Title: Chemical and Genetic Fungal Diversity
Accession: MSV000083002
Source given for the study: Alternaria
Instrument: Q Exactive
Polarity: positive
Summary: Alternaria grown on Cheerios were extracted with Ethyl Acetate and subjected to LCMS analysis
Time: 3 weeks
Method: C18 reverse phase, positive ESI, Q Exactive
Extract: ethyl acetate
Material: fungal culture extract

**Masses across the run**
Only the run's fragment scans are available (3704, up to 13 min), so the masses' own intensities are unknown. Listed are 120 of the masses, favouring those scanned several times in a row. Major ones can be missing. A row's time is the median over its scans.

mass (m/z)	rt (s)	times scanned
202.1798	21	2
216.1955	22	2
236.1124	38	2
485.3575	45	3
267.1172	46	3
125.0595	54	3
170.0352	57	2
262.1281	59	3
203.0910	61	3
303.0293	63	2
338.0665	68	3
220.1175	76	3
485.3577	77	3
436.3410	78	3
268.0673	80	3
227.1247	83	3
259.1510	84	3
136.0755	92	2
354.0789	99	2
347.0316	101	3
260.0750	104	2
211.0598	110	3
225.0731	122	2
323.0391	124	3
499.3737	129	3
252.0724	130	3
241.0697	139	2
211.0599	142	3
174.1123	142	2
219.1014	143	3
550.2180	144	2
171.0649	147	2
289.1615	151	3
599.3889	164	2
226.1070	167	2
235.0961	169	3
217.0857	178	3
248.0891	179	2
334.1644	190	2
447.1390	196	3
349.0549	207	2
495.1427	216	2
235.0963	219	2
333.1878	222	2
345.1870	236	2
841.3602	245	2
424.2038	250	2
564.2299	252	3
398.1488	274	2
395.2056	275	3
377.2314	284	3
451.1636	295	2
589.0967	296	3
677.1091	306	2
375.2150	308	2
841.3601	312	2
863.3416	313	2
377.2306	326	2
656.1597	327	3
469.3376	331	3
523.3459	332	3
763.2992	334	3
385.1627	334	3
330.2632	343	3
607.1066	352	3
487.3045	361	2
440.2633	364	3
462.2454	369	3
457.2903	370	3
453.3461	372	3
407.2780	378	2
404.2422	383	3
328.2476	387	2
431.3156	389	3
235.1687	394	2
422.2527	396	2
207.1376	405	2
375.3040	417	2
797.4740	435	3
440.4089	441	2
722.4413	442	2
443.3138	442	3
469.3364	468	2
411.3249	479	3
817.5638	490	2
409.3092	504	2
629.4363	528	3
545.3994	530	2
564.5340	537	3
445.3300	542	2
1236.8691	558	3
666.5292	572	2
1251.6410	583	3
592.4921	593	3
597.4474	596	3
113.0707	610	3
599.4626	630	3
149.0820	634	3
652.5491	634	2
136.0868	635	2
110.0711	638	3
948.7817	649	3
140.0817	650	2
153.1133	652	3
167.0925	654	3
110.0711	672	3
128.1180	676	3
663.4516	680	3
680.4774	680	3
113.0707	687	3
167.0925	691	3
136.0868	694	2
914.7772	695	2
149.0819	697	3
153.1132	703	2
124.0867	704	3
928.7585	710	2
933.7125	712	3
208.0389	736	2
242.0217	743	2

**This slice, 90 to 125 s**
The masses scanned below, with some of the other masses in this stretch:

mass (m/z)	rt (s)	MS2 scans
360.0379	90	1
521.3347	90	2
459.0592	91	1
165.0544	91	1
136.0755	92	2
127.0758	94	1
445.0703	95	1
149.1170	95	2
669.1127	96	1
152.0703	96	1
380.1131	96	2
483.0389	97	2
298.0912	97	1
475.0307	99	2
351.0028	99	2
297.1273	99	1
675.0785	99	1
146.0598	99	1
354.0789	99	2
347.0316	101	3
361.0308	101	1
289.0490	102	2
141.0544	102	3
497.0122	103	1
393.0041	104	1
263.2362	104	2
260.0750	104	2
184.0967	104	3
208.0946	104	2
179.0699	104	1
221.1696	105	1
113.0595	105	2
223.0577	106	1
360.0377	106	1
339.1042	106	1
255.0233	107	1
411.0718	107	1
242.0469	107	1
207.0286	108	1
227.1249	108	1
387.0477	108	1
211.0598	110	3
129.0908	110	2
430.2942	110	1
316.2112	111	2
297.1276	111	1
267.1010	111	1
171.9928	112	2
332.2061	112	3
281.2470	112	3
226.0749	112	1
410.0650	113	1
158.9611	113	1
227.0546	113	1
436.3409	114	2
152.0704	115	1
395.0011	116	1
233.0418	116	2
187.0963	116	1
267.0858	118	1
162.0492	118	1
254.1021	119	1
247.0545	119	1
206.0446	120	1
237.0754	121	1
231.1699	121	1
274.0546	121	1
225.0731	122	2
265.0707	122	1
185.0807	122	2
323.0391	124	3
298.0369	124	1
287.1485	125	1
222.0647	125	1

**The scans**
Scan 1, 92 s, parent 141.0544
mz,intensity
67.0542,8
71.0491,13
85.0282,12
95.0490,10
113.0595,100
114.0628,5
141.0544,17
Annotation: Ion formula C7H9O3+; adduct and structure open. (p = 1.00).
Fragment ions:
67.0542 = C5H7+ (C2H2O3 lost)
71.0491 = C4H7O+ (C3H2O2 lost)
85.0282 = C4H5O2+ (C3H4O lost)
95.0490 = C6H7O+ (CH2O2 lost)
113.0595 = C6H9O2+ (CO lost)
141.0544 = C7H9O3+ (precursor)

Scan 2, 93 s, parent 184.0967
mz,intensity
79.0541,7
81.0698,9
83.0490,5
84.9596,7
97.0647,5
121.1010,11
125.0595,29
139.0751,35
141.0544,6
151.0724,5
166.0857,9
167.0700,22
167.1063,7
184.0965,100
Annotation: Ion formula C9H14NO3+; adduct and structure open. (p = 1.00).
Fragment ions:
79.0541 = C6H7+
81.0698 = C6H9+
83.0490 = C5H7O+
97.0647 = C6H9O+ (C3H5NO2 lost)
125.0595 = C7H9O2+ (C2H5NO lost)
139.0751 = C8H11O2+ (CH3NO lost)
141.0544 = C7H9O3+ (C2H5N lost)
166.0857 = C9H12NO2+ (H2O lost)
167.0700 = C9H11O3+ (NH3 lost)
184.0965 = C9H14NO3+ (precursor)

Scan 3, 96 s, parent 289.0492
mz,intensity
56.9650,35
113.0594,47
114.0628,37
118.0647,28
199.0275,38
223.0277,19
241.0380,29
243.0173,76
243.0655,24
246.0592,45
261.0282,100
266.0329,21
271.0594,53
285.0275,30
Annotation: Reads as metal adduct ion. (p = 0.55)

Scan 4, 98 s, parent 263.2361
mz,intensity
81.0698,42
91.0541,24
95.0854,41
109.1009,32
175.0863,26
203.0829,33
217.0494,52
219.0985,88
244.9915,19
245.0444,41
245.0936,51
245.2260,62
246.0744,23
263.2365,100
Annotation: Ion formula C18H31O+; adduct and structure open.

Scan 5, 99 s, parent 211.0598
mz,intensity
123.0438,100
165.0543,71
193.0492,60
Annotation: Ion C10H11O5+, likely [M+H]+ of C10H10O5; structure open. (p = 0.98).
Fragment ions:
123.0438 = C7H7O2+ (C3H4O3 lost)
165.0543 = C9H9O3+ (CH2O2 lost)
193.0492 = C10H9O4+ (H2O lost)

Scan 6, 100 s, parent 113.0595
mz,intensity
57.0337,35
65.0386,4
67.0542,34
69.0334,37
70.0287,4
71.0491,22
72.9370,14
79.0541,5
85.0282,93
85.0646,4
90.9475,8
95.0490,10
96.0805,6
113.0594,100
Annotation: Ion formula C6H9O2+; adduct and structure open. (p = 1.00).
Fragment ions:
57.0337 = C3H5O+ (C3H4O lost)
65.0386 = C5H5+ (CH4O2 lost)
67.0542 = C5H7+ (CH2O2 lost)
69.0334 = C4H5O+ (C2H4O lost)
71.0491 = C4H7O+ (C2H2O lost)
85.0282 = C4H5O2+ (C2H4 lost)
85.0646 = C5H9O+ (CO lost)
95.0490 = C6H7O+ (H2O lost)
113.0594 = C6H9O2+ (precursor)

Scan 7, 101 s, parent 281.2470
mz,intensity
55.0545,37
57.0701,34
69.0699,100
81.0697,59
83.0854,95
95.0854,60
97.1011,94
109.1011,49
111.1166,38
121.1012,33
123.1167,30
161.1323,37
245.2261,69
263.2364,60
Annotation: Ion formula C18H33O2+; adduct and structure open. (p = 1.00).
Fragment ions:
55.0545 = C4H7+
57.0701 = C4H9+
69.0699 = C5H9+
81.0697 = C6H9+
83.0854 = C6H11+
95.0854 = C7H11+
97.1011 = C7H13+
109.1011 = C8H13+
111.1166 = C8H15+
121.1012 = C9H13+
123.1167 = C9H15+
245.2261 = C18H29+ (2 H2O lost)
263.2364 = C18H31O+ (H2O lost)

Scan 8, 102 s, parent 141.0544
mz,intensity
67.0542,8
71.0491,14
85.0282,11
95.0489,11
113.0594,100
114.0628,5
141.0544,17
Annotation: Ion formula C7H9O3+; adduct and structure open. (p = 1.00).
Fragment ions:
67.0542 = C5H7+ (C2H2O3 lost)
71.0491 = C4H7O+ (C3H2O2 lost)
85.0282 = C4H5O2+ (C3H4O lost)
95.0489 = C6H7O+ (CH2O2 lost)
113.0594 = C6H9O2+ (CO lost)
141.0544 = C7H9O3+ (precursor)

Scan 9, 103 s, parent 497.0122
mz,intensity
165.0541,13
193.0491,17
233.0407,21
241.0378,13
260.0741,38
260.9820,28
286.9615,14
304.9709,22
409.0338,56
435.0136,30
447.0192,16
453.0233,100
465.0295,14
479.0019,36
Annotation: Mass differences fit H2O to 479.0019, CO2 to 453.0233.

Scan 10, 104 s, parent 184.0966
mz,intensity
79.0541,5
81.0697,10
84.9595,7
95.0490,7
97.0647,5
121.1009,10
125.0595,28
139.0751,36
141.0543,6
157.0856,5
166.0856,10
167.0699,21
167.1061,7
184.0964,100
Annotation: Ion C9H14NO3+, likely [M+H]+ of C9H13NO3; structure open. (p = 0.92).
Possible structures for C9H13NO3 [M+H]+ (probability):
3-Aipta, CC(=O)C1=C(O)C(C(C)C)NC1=O, p=20%
other, p=80%
Fragment ions:
79.0541 = C6H7+
81.0697 = C6H9+
95.0490 = C6H7O+ (C3H7NO2 lost)
97.0647 = C6H9O+ (C3H5NO2 lost)
125.0595 = C7H9O2+ (C2H5NO lost)
139.0751 = C8H11O2+ (CH3NO lost)
141.0543 = C7H9O3+ (C2H5N lost)
157.0856 = C8H13O3+ (HCN lost)
166.0856 = C9H12NO2+ (H2O lost)
167.0699 = C9H11O3+ (NH3 lost)
184.0964 = C9H14NO3+ (precursor)

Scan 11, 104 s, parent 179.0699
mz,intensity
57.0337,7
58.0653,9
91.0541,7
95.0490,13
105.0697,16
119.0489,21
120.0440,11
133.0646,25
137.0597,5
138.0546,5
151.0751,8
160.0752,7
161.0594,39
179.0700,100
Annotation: Ion C10H11O3+, likely [M+H]+ of C10H10O3; structure open. (p = 0.88).
Fragment ions:
57.0337 = C3H5O+
91.0541 = C7H7+ (C3H4O3 lost)
95.0490 = C6H7O+ (C4H4O2 lost)
105.0697 = C8H9+ (C2H2O3 lost)
119.0489 = C8H7O+ (C2H4O2 lost)
133.0646 = C9H9O+ (CH2O2 lost)
137.0597 = C8H9O2+ (C2H2O lost)
151.0751 = C9H11O2+ (CO lost)
161.0594 = C10H9O2+ (H2O lost)
179.0700 = C10H11O3+ (precursor)

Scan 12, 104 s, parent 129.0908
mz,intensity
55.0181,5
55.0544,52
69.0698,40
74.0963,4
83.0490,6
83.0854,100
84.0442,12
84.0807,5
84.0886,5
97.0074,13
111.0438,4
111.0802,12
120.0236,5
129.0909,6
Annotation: Ion C7H13O2+, likely [M+H]+ of C7H12O2; structure open. (p = 0.91). Class: Lactones.
Possible structures for C7H12O2 [M+H]+ (probability):
CCC1CCCC(=O)O1, p=4%
4-butan-2-yloxetan-2-one, CCC(C)C1CC(=O)O1, p=4%
CC1CCC(=O)OC1C, p=4%
other, p=88%
Fragment ions:
55.0181 = C3H3O+ (C4H10O lost)
55.0544 = C4H7+ (C3H6O2 lost)
69.0698 = C5H9+ (C2H4O2 lost)
83.0490 = C5H7O+ (C2H6O lost)
83.0854 = C6H11+ (CH2O2 lost)
111.0802 = C7H11O+ (H2O lost)
129.0909 = C7H13O2+ (precursor)

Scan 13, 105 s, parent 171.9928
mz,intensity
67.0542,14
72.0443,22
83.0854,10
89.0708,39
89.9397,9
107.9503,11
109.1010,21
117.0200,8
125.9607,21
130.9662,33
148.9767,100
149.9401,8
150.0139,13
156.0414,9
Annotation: Reads as inorganic or metal-containing ion. (p = 0.80)

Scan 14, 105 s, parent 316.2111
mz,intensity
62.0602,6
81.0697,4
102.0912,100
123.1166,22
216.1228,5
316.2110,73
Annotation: Ion C16H30NO5+, likely [M+H]+ of C16H29NO5; structure open. (p = 0.91). Class: Fatty Acyls.
Possible structures for C16H29NO5 [M+H]+ (probability):
COC(=O)CCC(=O)OCCN1C(C)(C)CC(O)CC1(C)C, p=11%
CC1(C)CC(OC(=O)CCCC(=O)O)CC(C)(C)N1CCO (in silico), p=3%
COC(=O)CCC(=O)OC1CC(C)(C)N(CCO)C(C)(C)C1 (in silico), p=3%
other, p=83%
Fragment ions:
62.0602 = C2H8NO+
81.0697 = C6H9+
102.0912 = C5H12NO+
123.1166 = C9H15+
216.1228 = C10H18NO4+
316.2110 = C16H30NO5+ (precursor)

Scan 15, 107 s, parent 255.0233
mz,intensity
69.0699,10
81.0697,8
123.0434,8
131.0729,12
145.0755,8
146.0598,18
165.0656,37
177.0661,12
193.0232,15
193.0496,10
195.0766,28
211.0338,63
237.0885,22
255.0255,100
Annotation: Appears at about the same time as scan 5, and together they fit one molecule, C10H10O5, as [M+H]+ there and [M+2Na-H]+ here. From this scan alone: Mass differences fit CO2 to 211.0338.

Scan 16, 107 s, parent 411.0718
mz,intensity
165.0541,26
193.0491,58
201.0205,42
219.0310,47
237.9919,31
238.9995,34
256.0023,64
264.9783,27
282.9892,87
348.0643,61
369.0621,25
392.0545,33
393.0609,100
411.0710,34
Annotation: Mass differences fit H2O to 393.0609, C2H2O to 369.0621.

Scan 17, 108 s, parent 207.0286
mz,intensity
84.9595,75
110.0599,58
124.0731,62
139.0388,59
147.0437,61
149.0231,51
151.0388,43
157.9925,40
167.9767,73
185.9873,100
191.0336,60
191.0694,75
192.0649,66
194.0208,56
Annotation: Unassigned.

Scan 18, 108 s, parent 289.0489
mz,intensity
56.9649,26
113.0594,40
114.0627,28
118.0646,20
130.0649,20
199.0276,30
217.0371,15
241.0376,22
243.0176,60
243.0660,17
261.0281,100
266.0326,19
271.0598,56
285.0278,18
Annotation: Reads as metal adduct ion. (p = 0.55)

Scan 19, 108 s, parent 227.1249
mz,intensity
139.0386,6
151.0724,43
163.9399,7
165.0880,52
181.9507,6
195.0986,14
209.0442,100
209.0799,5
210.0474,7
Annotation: Tentative composition C10H20NaO4+. (p = 0.57).
Fragment ions:
151.0724 = C7H12NaO2+ (C3H8O2 lost)
165.0880 = C8H14NaO2+ (C2H6O2 lost)
195.0986 = C9H16NaO3+ (CH4O lost)

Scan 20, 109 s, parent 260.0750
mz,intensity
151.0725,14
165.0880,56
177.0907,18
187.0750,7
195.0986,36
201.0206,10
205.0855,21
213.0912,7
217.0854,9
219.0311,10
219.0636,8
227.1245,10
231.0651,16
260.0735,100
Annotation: Tentative composition C9H11N5NaO3+. This ion alone may not settle the call.

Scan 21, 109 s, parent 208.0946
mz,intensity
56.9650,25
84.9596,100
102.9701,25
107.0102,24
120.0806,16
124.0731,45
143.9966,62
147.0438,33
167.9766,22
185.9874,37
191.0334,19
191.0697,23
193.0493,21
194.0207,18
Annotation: Tentative composition C9H15NNaO3+. This ion alone may not settle the call. Much of the strong signal is not assigned to this ion.

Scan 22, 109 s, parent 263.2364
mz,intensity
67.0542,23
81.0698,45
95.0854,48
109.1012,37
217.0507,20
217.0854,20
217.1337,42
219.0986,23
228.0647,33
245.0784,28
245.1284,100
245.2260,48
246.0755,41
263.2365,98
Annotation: Mass differences fit H2O to 245.2260. By mass alone: 109.1012 C8H13+, 95.0854 C7H11+, 81.0698 C6H9+, 67.0542 C5H7+.

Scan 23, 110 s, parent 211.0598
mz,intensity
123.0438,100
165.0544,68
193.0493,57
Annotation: Ion C10H11O5+, likely [M+H]+ of C10H10O5; structure open. (p = 0.99).
Fragment ions:
123.0438 = C7H7O2+ (C3H4O3 lost)
165.0544 = C9H9O3+ (CH2O2 lost)
193.0493 = C10H9O4+ (H2O lost)

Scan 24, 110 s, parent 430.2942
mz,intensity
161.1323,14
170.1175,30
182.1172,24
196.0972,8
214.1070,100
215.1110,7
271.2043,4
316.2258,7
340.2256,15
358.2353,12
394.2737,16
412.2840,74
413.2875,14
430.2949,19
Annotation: [M+H]+ of C26H39NO4; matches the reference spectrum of CCC(C)c1c(O)c(C(=O)C2C3C(C)CC(C)CC3C=CC2C2(C)OC2C)c(O)n1C.
Fragment ions:
161.1323 = C12H17+
170.1175 = C9H16NO2+
182.1172 = C10H16NO2+
196.0972 = C10H14NO3+
214.1070 = C10H16NO4+
316.2258 = C20H30NO2+
340.2256 = C22H30NO2+ (C4H10O2 lost)
394.2737 = C26H36NO2+ (2 H2O lost)
412.2840 = C26H38NO3+ (H2O lost)
430.2949 = C26H40NO4+ (precursor)

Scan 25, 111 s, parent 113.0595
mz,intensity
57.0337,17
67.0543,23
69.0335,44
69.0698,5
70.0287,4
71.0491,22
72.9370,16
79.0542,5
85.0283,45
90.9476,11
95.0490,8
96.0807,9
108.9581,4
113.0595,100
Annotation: Ion formula C6H9O2+; adduct and structure open. (p = 1.00).
Fragment ions:
57.0337 = C3H5O+ (C3H4O lost)
67.0543 = C5H7+ (CH2O2 lost)
69.0335 = C4H5O+ (C2H4O lost)
69.0698 = C5H9+ (CO2 lost)
71.0491 = C4H7O+ (C2H2O lost)
85.0283 = C4H5O2+ (C2H4 lost)
95.0490 = C6H7O+ (H2O lost)
113.0595 = C6H9O2+ (precursor)

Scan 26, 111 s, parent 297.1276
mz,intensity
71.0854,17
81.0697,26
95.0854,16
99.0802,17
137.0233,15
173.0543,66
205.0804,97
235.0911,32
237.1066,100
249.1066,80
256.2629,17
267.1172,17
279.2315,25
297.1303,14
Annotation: Tentative composition C9H18N6NaO4+. (p = 0.55).
Possible structures for C9H18N6O4 [M+Na]+ (probability):
COCNc1nc(NCOC)nc(N(CO)CO)n1, p=8%
COCN(COC)c1nc(N)nc(N(CO)CO)n1, p=7%
COCN(CO)c1nc(N)nc(N(CO)COC)n1 (in silico), p=7%
other, p=78%
Fragment ions:
71.0854 = C5H11+
205.0804 = C6H10N6NaO+ (C3H8O3 lost)
235.0911 = C7H12N6NaO2+ (C2H6O2 lost)
237.1066 = C7H14N6NaO2+ (C2H4O2 lost)
249.1066 = C8H14N6NaO2+ (CH4O2 lost)
267.1172 = C8H16N6NaO3+ (CH2O lost)
297.1303 = C9H18N6NaO4+ (precursor)

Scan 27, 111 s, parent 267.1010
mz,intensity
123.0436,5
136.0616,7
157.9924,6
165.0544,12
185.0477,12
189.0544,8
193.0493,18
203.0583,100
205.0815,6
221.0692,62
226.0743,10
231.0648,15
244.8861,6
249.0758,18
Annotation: By mass alone: 136.0616 C5H6N5+, 123.0436 C7H7O2+.

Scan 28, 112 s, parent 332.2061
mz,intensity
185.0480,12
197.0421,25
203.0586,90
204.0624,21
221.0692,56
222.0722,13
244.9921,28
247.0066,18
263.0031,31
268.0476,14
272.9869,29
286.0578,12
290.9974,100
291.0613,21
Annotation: Tentative composition C16H30NO6+. A better scan would help confirm this. Much of the strong signal is not assigned to this ion.

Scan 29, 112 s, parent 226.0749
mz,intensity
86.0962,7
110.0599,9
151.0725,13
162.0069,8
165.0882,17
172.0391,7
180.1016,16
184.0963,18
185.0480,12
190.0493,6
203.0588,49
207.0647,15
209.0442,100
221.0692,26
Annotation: By mass alone: 110.0599 C6H8NO+, 86.0962 C5H12N+.

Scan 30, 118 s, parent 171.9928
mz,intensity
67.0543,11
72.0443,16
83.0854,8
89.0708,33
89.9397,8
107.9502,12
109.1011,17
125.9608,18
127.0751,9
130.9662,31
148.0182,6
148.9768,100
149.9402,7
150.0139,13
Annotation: Reads as inorganic or metal-containing ion. (p = 0.80)

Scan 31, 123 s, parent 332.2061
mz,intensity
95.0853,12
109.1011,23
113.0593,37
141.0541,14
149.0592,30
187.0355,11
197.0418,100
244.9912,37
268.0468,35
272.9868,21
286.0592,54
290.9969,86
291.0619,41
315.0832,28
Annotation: Tentative composition C16H30NO6+. A better scan would help confirm this. Much of the strong signal is not assigned to this ion.

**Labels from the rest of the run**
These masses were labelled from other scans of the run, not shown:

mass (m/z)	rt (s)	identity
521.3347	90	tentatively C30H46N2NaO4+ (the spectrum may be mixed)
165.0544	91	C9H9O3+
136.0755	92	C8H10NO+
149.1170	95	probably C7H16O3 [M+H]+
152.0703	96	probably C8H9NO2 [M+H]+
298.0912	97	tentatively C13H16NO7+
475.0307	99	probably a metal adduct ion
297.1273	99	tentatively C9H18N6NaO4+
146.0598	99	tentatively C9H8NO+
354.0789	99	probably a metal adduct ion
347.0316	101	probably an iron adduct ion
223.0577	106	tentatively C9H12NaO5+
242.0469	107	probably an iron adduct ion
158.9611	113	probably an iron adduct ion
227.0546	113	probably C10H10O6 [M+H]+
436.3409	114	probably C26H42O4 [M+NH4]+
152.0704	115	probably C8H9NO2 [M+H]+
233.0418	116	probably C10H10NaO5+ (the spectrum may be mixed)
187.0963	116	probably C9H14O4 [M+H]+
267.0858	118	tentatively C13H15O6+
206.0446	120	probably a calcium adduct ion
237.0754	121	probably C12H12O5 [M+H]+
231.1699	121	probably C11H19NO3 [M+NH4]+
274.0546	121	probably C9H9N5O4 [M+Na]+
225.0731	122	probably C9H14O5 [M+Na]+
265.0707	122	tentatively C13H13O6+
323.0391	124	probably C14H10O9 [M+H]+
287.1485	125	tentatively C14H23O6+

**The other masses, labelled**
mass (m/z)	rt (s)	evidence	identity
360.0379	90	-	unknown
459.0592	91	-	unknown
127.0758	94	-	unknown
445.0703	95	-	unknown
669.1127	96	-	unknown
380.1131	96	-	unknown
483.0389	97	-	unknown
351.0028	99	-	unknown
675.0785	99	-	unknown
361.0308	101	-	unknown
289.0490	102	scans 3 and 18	probably a metal adduct ion
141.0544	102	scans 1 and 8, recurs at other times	C7H9O3+ (perhaps background, or a peak's tail)
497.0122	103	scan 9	unknown
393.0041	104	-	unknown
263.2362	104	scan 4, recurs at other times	probably C18H31O+ (perhaps background, or a peak's tail)
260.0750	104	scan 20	tentatively C9H11N5NaO3+
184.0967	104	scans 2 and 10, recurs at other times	probably C9H13NO3 [M+H]+ (perhaps background, or a peak's tail)
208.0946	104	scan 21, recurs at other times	tentatively C9H15NNaO3+ (the spectrum may be mixed) (perhaps background, or a peak's tail)
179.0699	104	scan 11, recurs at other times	probably C10H10O3 [M+H]+ (perhaps background, or a peak's tail)
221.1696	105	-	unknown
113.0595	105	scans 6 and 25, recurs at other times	C6H9O2+ (perhaps background, or a peak's tail)
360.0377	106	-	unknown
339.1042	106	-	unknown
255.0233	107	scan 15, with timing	probably [M+2Na-H]+ of the molecule that gives 211.0598 (C10H10O5)
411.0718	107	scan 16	unknown
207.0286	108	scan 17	unknown
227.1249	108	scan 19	tentatively C10H20NaO4+
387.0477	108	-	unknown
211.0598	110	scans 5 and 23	probably C10H10O5 [M+H]+
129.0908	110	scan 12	probably C7H12O2 [M+H]+
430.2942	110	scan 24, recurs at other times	putatively CCC(C)c1c(O)c(C(=O)C2C3C(C)CC(C)CC3C=CC2C2(C)OC2C)c(O)n1C, C26H39NO4 [M+H]+ (perhaps background, or a peak's tail)
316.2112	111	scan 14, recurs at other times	probably C16H29NO5 [M+H]+ (perhaps background, or a peak's tail)
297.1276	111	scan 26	tentatively C9H18N6NaO4+
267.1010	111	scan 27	unknown
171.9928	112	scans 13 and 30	probably an inorganic or metal-containing ion
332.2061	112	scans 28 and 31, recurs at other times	tentatively C16H30NO6+ (the spectrum may be mixed) (perhaps background, or a peak's tail)
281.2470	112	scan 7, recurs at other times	C18H33O2+ (perhaps background, or a peak's tail)
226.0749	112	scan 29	unknown
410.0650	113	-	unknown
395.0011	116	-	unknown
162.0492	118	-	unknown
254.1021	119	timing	probably [M+NH4]+ of the molecule that gives 237.0754 (C12H12O5)
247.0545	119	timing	probably [M+2Na-H]+ of the molecule that gives 225.0731 (C9H14O5)
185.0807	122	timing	probably [M+H-H2O]+ of the molecule that gives 225.0731 (C9H14O5)
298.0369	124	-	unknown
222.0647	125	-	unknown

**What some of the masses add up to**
- At 110 s, 2 masses probably come from one molecule, C10H10O5: 211.0598 [M+H]+ and 255.0233 [M+2Na-H]+.
- At 121 s, 2 masses probably come from one molecule, C12H12O5: 237.0754 [M+H]+ and 254.1021 [M+NH4]+.
- At 122 s, 3 masses probably come from one molecule, C9H14O5: 225.0731 [M+Na]+, 185.0807 [M+H-H2O]+ and 247.0545 [M+2Na-H]+.